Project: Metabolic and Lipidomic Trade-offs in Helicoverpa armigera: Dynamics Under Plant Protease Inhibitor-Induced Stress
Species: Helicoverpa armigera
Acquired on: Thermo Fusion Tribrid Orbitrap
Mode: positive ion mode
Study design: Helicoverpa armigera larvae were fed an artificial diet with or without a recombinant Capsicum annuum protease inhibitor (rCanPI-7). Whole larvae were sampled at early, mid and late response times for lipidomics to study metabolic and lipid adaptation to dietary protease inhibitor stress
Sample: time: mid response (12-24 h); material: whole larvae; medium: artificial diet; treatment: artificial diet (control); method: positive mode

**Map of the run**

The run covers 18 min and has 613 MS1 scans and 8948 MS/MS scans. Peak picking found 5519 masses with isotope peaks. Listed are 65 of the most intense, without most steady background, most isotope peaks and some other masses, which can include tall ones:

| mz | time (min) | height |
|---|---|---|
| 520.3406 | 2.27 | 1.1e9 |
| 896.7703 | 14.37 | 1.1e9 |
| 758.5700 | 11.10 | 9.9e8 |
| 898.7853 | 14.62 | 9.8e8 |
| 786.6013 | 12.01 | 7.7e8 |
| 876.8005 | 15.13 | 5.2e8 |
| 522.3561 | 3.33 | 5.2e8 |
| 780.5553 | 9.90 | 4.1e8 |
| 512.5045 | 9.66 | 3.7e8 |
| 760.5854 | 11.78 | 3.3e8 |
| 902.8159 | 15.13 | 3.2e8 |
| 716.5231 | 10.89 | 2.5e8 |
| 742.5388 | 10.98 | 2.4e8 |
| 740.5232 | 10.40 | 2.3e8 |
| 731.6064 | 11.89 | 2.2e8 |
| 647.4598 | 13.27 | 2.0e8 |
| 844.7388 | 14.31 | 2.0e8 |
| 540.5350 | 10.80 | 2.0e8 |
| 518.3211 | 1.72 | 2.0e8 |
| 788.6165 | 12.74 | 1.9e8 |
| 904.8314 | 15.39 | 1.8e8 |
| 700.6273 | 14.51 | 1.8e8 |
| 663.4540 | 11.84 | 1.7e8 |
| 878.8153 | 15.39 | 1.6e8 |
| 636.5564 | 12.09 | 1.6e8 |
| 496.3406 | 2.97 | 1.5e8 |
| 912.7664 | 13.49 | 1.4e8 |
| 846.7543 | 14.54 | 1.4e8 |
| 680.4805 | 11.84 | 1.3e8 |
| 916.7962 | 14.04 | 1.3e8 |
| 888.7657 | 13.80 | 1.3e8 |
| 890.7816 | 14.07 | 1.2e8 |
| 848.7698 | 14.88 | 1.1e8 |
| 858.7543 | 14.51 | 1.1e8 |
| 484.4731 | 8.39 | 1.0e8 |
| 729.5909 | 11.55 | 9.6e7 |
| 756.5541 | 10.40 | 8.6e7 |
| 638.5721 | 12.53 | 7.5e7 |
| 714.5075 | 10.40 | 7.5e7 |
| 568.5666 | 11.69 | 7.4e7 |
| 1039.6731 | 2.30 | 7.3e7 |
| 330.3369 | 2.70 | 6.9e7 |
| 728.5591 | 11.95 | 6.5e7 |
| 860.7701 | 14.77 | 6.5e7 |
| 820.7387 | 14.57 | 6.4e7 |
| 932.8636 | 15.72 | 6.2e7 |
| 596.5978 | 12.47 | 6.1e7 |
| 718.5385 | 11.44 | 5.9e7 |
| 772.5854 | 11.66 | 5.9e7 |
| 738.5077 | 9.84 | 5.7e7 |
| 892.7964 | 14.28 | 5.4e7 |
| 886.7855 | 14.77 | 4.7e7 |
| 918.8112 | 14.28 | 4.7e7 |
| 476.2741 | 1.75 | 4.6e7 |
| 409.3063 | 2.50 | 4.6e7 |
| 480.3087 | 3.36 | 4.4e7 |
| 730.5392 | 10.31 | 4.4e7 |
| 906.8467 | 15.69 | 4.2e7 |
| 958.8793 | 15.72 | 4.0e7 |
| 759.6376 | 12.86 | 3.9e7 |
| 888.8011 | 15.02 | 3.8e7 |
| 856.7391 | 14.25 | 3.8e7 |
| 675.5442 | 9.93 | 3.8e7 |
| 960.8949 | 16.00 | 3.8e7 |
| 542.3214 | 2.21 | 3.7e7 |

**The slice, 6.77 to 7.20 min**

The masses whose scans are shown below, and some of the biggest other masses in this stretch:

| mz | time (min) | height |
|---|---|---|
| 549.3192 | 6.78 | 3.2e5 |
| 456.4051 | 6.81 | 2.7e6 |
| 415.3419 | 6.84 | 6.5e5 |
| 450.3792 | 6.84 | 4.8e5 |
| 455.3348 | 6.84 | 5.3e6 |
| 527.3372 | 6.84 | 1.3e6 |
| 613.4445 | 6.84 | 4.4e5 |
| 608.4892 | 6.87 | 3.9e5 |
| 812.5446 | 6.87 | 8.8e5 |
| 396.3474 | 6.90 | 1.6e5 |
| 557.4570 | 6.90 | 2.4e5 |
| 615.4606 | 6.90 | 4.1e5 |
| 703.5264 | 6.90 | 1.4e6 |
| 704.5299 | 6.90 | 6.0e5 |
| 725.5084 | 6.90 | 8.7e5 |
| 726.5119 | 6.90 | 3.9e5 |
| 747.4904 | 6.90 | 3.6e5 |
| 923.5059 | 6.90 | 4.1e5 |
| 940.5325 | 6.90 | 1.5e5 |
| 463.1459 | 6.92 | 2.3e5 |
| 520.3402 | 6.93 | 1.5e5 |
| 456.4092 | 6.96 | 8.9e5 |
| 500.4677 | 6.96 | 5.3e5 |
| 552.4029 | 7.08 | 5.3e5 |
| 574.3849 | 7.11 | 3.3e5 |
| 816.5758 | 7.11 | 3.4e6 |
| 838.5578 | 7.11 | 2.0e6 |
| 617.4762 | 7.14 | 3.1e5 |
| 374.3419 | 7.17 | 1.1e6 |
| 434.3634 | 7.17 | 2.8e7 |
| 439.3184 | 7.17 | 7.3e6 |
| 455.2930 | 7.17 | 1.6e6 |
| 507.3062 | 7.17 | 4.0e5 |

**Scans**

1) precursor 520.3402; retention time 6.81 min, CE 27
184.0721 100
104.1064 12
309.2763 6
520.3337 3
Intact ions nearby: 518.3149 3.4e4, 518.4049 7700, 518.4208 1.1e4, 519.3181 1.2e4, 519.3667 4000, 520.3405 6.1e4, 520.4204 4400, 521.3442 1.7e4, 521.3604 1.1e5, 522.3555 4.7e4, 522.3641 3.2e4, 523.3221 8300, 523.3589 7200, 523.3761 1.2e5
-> LPC 18:2, C26H50NO7P, [M+H]+; lysophosphatidylcholine by its class-specific fragments.
Fragment ions: 520.3337 C26H51NO7P+ (precursor) | 309.2763 C20H37O2+ | 184.0721 C5H15NO4P+ | 104.1064 C5H14NO+

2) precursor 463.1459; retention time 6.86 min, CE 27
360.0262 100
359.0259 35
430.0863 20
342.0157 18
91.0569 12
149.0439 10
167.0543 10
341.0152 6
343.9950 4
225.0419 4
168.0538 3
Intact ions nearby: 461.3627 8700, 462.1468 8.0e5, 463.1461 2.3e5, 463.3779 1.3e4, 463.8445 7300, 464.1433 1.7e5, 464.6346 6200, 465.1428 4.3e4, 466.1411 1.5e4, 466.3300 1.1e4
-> Likely siloxane background ion.

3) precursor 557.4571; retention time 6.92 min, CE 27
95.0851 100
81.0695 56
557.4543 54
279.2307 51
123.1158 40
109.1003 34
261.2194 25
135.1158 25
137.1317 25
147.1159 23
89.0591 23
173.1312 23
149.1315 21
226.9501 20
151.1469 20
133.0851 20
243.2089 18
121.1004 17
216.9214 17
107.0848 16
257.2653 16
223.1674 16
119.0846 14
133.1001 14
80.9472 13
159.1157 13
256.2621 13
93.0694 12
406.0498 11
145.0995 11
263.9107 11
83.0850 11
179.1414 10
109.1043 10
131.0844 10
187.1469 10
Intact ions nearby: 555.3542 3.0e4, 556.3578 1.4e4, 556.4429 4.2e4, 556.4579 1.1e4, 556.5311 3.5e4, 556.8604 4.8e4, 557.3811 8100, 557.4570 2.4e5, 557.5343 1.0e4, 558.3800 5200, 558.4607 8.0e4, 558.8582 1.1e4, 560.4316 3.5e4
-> The ion is C36H61O4+.
Fragment ions: 557.4543 C36H61O4+ (precursor) | 279.2307 C18H31O2+ | 261.2194 C18H29O+ | 243.2089 C18H27+ | 223.1674 C14H23O2+ | 187.1469 C14H19+ | 179.1414 C12H19O+ | 173.1312 C13H17+ | 159.1157 C12H15+ | 151.1469 C11H19+ | 149.1315 C11H17+ | 147.1159 C11H15+ | 145.0995 C11H13+ | 137.1317 C10H17+ | 135.1158 C10H15+ | 133.1001 C10H13+ | 131.0844 C10H11+ | 123.1158 C9H15+ | 121.1004 C9H13+ | 119.0846 C9H11+ | 109.1003 C8H13+ | 107.0848 C8H11+ | 95.0851 C7H11+ | 93.0694 C7H9+ | 83.0850 C6H11+ | 81.0695 C6H9+

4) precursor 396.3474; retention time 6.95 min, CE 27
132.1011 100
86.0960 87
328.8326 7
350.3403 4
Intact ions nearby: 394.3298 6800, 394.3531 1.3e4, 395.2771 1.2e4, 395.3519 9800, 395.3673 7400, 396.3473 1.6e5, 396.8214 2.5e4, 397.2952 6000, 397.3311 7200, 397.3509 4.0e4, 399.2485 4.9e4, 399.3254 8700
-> Likely the lipid FA 18:1 amide of leucine (C24H45NO3, [M+H]+).
Fragment ions: 350.3403 C23H44NO+ (loss of CH2O2) | 132.1011 C6H14NO2+ | 86.0960 C5H12N+

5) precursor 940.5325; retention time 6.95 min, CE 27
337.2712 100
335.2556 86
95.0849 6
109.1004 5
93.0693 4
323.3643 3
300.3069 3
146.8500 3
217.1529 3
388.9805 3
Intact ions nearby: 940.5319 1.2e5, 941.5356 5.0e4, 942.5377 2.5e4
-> Ion formula probably C45H84NO15P2+. This ion alone may not settle the call.
Fragment ions: 337.2712 C21H37O3+ | 335.2556 C21H35O3+ | 109.1004 C8H13+ | 95.0849 C7H11+

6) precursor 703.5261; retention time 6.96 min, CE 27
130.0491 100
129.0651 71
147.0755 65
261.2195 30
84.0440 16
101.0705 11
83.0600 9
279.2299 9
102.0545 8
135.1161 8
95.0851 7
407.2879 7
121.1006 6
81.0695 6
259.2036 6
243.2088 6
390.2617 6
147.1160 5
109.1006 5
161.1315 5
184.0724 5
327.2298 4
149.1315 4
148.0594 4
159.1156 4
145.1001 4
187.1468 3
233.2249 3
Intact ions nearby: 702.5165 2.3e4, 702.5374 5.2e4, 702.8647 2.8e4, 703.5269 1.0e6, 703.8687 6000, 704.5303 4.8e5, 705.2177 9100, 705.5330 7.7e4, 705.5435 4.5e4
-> Likely formula C41H70N2O7 ([M+H]+, ion C41H71N2O7+). This ion alone may not settle the call.
Fragment ions: 407.2879 C23H39N2O4+ | 390.2617 C23H36NO4+ | 327.2298 C22H31O2+ | 279.2299 C18H31O2+ | 261.2195 C18H29O+ | 259.2036 C18H27O+ | 243.2088 C18H27+ | 161.1315 C12H17+ | 147.1160 C11H15+ | 147.0755 C5H11N2O3+ | 135.1161 C10H15+ | 130.0491 C5H8NO3+ | 129.0651 C5H9N2O2+ | 121.1006 C9H13+ | 109.1006 C8H13+ | 102.0545 C4H8NO2+ | 101.0705 C4H9N2O+ | 95.0851 C7H11+ | 84.0440 C4H6NO+ | 83.0600 C4H7N2+ | 81.0695 C6H9+

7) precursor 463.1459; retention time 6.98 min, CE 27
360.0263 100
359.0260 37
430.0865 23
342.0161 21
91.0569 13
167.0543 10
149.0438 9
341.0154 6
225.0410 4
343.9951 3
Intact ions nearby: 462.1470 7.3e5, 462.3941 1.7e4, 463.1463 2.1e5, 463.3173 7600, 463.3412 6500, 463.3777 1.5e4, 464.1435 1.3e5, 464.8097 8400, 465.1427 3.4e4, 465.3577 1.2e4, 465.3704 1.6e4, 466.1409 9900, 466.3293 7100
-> Likely siloxane background ion. A better scan would help confirm this.

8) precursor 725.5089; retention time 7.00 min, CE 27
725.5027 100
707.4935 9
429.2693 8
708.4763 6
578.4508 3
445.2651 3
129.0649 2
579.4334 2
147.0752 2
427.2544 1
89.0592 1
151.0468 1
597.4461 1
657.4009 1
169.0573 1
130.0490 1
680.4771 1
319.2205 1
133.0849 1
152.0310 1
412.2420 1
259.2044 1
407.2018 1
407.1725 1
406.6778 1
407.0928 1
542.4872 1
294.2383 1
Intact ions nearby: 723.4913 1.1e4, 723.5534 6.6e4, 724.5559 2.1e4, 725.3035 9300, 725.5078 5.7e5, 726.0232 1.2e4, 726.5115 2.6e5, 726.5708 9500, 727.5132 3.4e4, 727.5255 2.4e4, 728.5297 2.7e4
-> Elutes with scan 6, and together they fit one molecule, C41H70N2O7, as [M+H]+ there and [M+Na]+ here. The ion is then C41H70N2NaO7+.
Fragment ions: 725.5027 C41H70N2NaO7+ (precursor) | 708.4763 C41H67NNaO7+ (loss of NH3) | 707.4935 C41H68N2NaO6+ (loss of H2O) | 578.4508 C36H61NNaO3+ | 542.4872 C34H65NNaO2+ | 445.2651 C23H38N2NaO5+ | 429.2693 C23H38N2NaO4+ | 427.2544 C23H36N2NaO4+ | 412.2420 C23H35NNaO4+ | 407.2018 C20H32NaO7+ | 319.2205 C15H31N2O5+ | 294.2383 C16H33NNaO2+ | 259.2044 C18H27O+ | 169.0573 C5H10N2NaO3+ | 152.0310 C5H7NNaO3+ | 151.0468 C5H8N2NaO2+ | 147.0752 C5H11N2O3+ | 130.0490 C5H8NO3+ | 129.0649 C5H9N2O2+

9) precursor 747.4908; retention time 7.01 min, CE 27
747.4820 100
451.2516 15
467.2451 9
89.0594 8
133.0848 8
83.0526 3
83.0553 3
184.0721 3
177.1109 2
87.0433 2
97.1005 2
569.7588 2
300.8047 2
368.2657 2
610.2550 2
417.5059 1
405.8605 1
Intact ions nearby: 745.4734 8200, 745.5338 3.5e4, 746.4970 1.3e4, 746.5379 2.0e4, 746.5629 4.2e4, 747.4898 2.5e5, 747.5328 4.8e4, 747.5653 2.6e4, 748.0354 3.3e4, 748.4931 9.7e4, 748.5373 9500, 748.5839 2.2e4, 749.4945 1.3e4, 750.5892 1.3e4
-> Appears at about the same time as scan 6, and together they fit one molecule, C41H70N2O7, as [M+H]+ there and [M+2Na-H]+ here. From this scan alone: Fragments with one fitting formula: 97.1005 C7H13+, 89.0594 C4H9O2+, 87.0433 C4H7O2+. Commonly read as 89.0594 (polyethylene glycol unit), though other structures fit.

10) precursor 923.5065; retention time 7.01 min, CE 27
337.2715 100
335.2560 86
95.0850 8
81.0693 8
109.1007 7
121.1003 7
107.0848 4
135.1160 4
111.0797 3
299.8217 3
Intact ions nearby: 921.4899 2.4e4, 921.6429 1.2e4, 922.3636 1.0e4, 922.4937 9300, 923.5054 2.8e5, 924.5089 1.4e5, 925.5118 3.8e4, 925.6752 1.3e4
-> Likely formula C45H80O15P2 ([M+H]+, ion C45H81O15P2+).
Fragment ions: 337.2715 C21H37O3+ | 335.2560 C21H35O3+ | 121.1003 C9H13+ | 109.1007 C8H13+ | 95.0850 C7H11+ | 81.0693 C6H9+

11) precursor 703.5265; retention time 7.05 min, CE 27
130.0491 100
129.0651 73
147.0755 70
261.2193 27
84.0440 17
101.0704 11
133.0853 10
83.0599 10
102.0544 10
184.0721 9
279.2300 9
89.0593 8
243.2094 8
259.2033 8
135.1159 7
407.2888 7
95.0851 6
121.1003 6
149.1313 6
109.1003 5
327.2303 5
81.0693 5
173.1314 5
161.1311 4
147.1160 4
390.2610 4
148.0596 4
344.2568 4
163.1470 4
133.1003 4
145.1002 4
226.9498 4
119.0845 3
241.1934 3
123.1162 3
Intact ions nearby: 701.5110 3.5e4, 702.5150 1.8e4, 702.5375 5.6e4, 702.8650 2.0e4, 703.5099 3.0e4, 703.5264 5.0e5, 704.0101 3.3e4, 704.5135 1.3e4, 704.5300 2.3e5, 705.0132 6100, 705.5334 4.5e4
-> Ion formula probably C41H71N2O7+. This ion alone may not settle the call.
Fragment ions: 407.2888 C23H39N2O4+ | 327.2303 C22H31O2+ | 279.2300 C18H31O2+ | 261.2193 C18H29O+ | 259.2033 C18H27O+ | 243.2094 C18H27+ | 173.1314 C13H17+ | 161.1311 C12H17+ | 149.1313 C11H17+ | 147.1160 C11H15+ | 147.0755 C5H11N2O3+ | 135.1159 C10H15+ | 130.0491 C5H8NO3+ | 129.0651 C5H9N2O2+ | 121.1003 C9H13+ | 109.1003 C8H13+ | 102.0544 C4H8NO2+ | 101.0704 C4H9N2O+ | 95.0851 C7H11+ | 84.0440 C4H6NO+ | 83.0599 C4H7N2+ | 81.0693 C6H9+

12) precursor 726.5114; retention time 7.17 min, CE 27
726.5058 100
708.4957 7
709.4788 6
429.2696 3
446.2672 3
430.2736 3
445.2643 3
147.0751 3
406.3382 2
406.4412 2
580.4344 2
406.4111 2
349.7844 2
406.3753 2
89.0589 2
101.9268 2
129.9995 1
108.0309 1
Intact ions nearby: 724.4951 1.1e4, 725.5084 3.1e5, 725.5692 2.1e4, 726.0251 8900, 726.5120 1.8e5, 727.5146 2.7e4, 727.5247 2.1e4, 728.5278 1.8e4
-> Precursor loses H2O to 708.4957. Fragments with one fitting formula: 147.0751 C5H11N2O3+, 89.0589 C4H9O2+. Commonly read as 89.0589 (polyethylene glycol unit), though other structures fit.

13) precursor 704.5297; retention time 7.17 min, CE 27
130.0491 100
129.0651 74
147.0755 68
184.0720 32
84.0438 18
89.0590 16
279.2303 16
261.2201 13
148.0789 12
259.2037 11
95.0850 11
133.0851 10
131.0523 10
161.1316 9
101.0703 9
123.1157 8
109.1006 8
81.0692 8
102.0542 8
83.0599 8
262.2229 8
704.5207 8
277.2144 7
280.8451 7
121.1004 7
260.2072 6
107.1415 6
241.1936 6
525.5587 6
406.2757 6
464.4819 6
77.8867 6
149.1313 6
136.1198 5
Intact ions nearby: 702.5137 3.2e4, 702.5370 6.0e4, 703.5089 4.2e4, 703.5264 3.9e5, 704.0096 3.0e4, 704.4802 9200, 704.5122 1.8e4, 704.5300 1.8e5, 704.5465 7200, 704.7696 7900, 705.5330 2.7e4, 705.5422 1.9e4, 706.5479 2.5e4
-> Fragments with one fitting formula: 161.1316 C12H17+, 149.1313 C11H17+, 147.0755 C5H11N2O3+, 133.0851 C6H13O3+, 130.0491 C5H8NO3+, 129.0651 C5H9N2O2+, 123.1157 C9H15+, 121.1004 C9H13+, 109.1006 C8H13+, 102.0542 C4H8NO2+, 101.0703 C4H9N2O+, 95.0850 C7H11+, 89.0590 C4H9O2+, 84.0438 C4H6NO+, 83.0599 C4H7N2+, 81.0692 C6H9+. Commonly read as 89.0590 (polyethylene glycol unit), 84.0438 (glutamate or glutamine fragment), though other structures fit.

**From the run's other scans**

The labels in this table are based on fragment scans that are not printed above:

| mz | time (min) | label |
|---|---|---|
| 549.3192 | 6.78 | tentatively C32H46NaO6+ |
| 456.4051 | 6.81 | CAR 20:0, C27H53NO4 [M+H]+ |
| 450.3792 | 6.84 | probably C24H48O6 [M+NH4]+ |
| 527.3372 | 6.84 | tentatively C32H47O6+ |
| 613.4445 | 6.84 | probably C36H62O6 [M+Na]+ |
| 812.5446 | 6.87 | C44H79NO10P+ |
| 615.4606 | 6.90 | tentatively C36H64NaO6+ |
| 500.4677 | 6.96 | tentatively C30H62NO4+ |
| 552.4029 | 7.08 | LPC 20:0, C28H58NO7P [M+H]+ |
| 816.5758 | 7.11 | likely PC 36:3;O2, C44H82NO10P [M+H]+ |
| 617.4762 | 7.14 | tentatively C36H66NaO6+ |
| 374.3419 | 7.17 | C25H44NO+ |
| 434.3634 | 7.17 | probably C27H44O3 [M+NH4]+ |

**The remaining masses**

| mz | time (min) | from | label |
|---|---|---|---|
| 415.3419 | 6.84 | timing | probably [M+H-H2O]+ of the molecule that gives 450.3792 (C24H48O6) |
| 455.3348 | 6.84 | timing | probably [M+Na]+ of the molecule that gives 450.3792 (C24H48O6) |
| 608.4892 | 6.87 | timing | probably [M+NH4]+ of the molecule that gives 613.4445 (C36H62O6) |
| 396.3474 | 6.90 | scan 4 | likely FA 18:1 amide of leucine, C24H45NO3 [M+H]+ |
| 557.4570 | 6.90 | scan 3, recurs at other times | C36H61O4+ (perhaps background, or a peak's tail) |
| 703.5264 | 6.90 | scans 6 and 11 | probably C41H70N2O7 [M+H]+ |
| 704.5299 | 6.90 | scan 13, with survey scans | probably an isotope peak of 703.5264 |
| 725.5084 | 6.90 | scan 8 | probably C41H70N2O7 [M+Na]+ |
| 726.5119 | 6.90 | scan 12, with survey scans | probably an isotope peak of 725.5084 |
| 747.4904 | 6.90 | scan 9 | unlabelled |
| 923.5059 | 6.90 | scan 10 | probably C45H80O15P2 [M+H]+ |
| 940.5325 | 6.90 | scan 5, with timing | probably [M+NH4]+ of the molecule that gives 923.5059 (C45H80O15P2) |
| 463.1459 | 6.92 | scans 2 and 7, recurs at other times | probably a siloxane background ion (perhaps background, or a peak's tail) |
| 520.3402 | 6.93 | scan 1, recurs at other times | LPC 18:2, C26H50NO7P [M+H]+ (perhaps background, or a peak's tail) |
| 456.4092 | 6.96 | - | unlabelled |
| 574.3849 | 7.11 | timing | probably [M+Na]+ of the molecule that gives 552.4029 (LPC 20:0) |
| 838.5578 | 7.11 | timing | probably [M+Na]+ of the molecule that gives 816.5758 (likely PC 36:3;O2) |
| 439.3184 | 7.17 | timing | probably [M+Na]+ of the molecule that gives 434.3634 (C27H44O3) |
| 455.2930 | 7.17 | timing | probably [M+K]+ of the molecule that gives 434.3634 (C27H44O3) |
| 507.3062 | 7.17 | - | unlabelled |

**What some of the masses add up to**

- At 6.84 min, 3 masses probably come from one molecule, C24H48O6: 450.3792 [M+NH4]+, 455.3348 [M+Na]+ and 415.3419 [M+H-H2O]+.
- At 6.84 min, 2 masses probably come from one molecule, C36H62O6: 613.4445 [M+Na]+ and 608.4892 [M+NH4]+.
- At 6.90 min, 2 masses probably come from one molecule, C45H80O15P2: 923.5059 [M+H]+ and 940.5325 [M+NH4]+.
- At 7.08 min, 2 masses probably come from one molecule, LPC 20:0 (C28H58NO7P): 552.4029 [M+H]+ and 574.3849 [M+Na]+.
- At 7.11 min, 2 masses probably come from one molecule, likely PC 36:3;O2 (C44H82NO10P): 816.5758 [M+H]+ and 838.5578 [M+Na]+.
- At 7.17 min, 3 masses probably come from one molecule, C27H44O3: 434.3634 [M+NH4]+, 439.3184 [M+Na]+ and 455.2930 [M+K]+.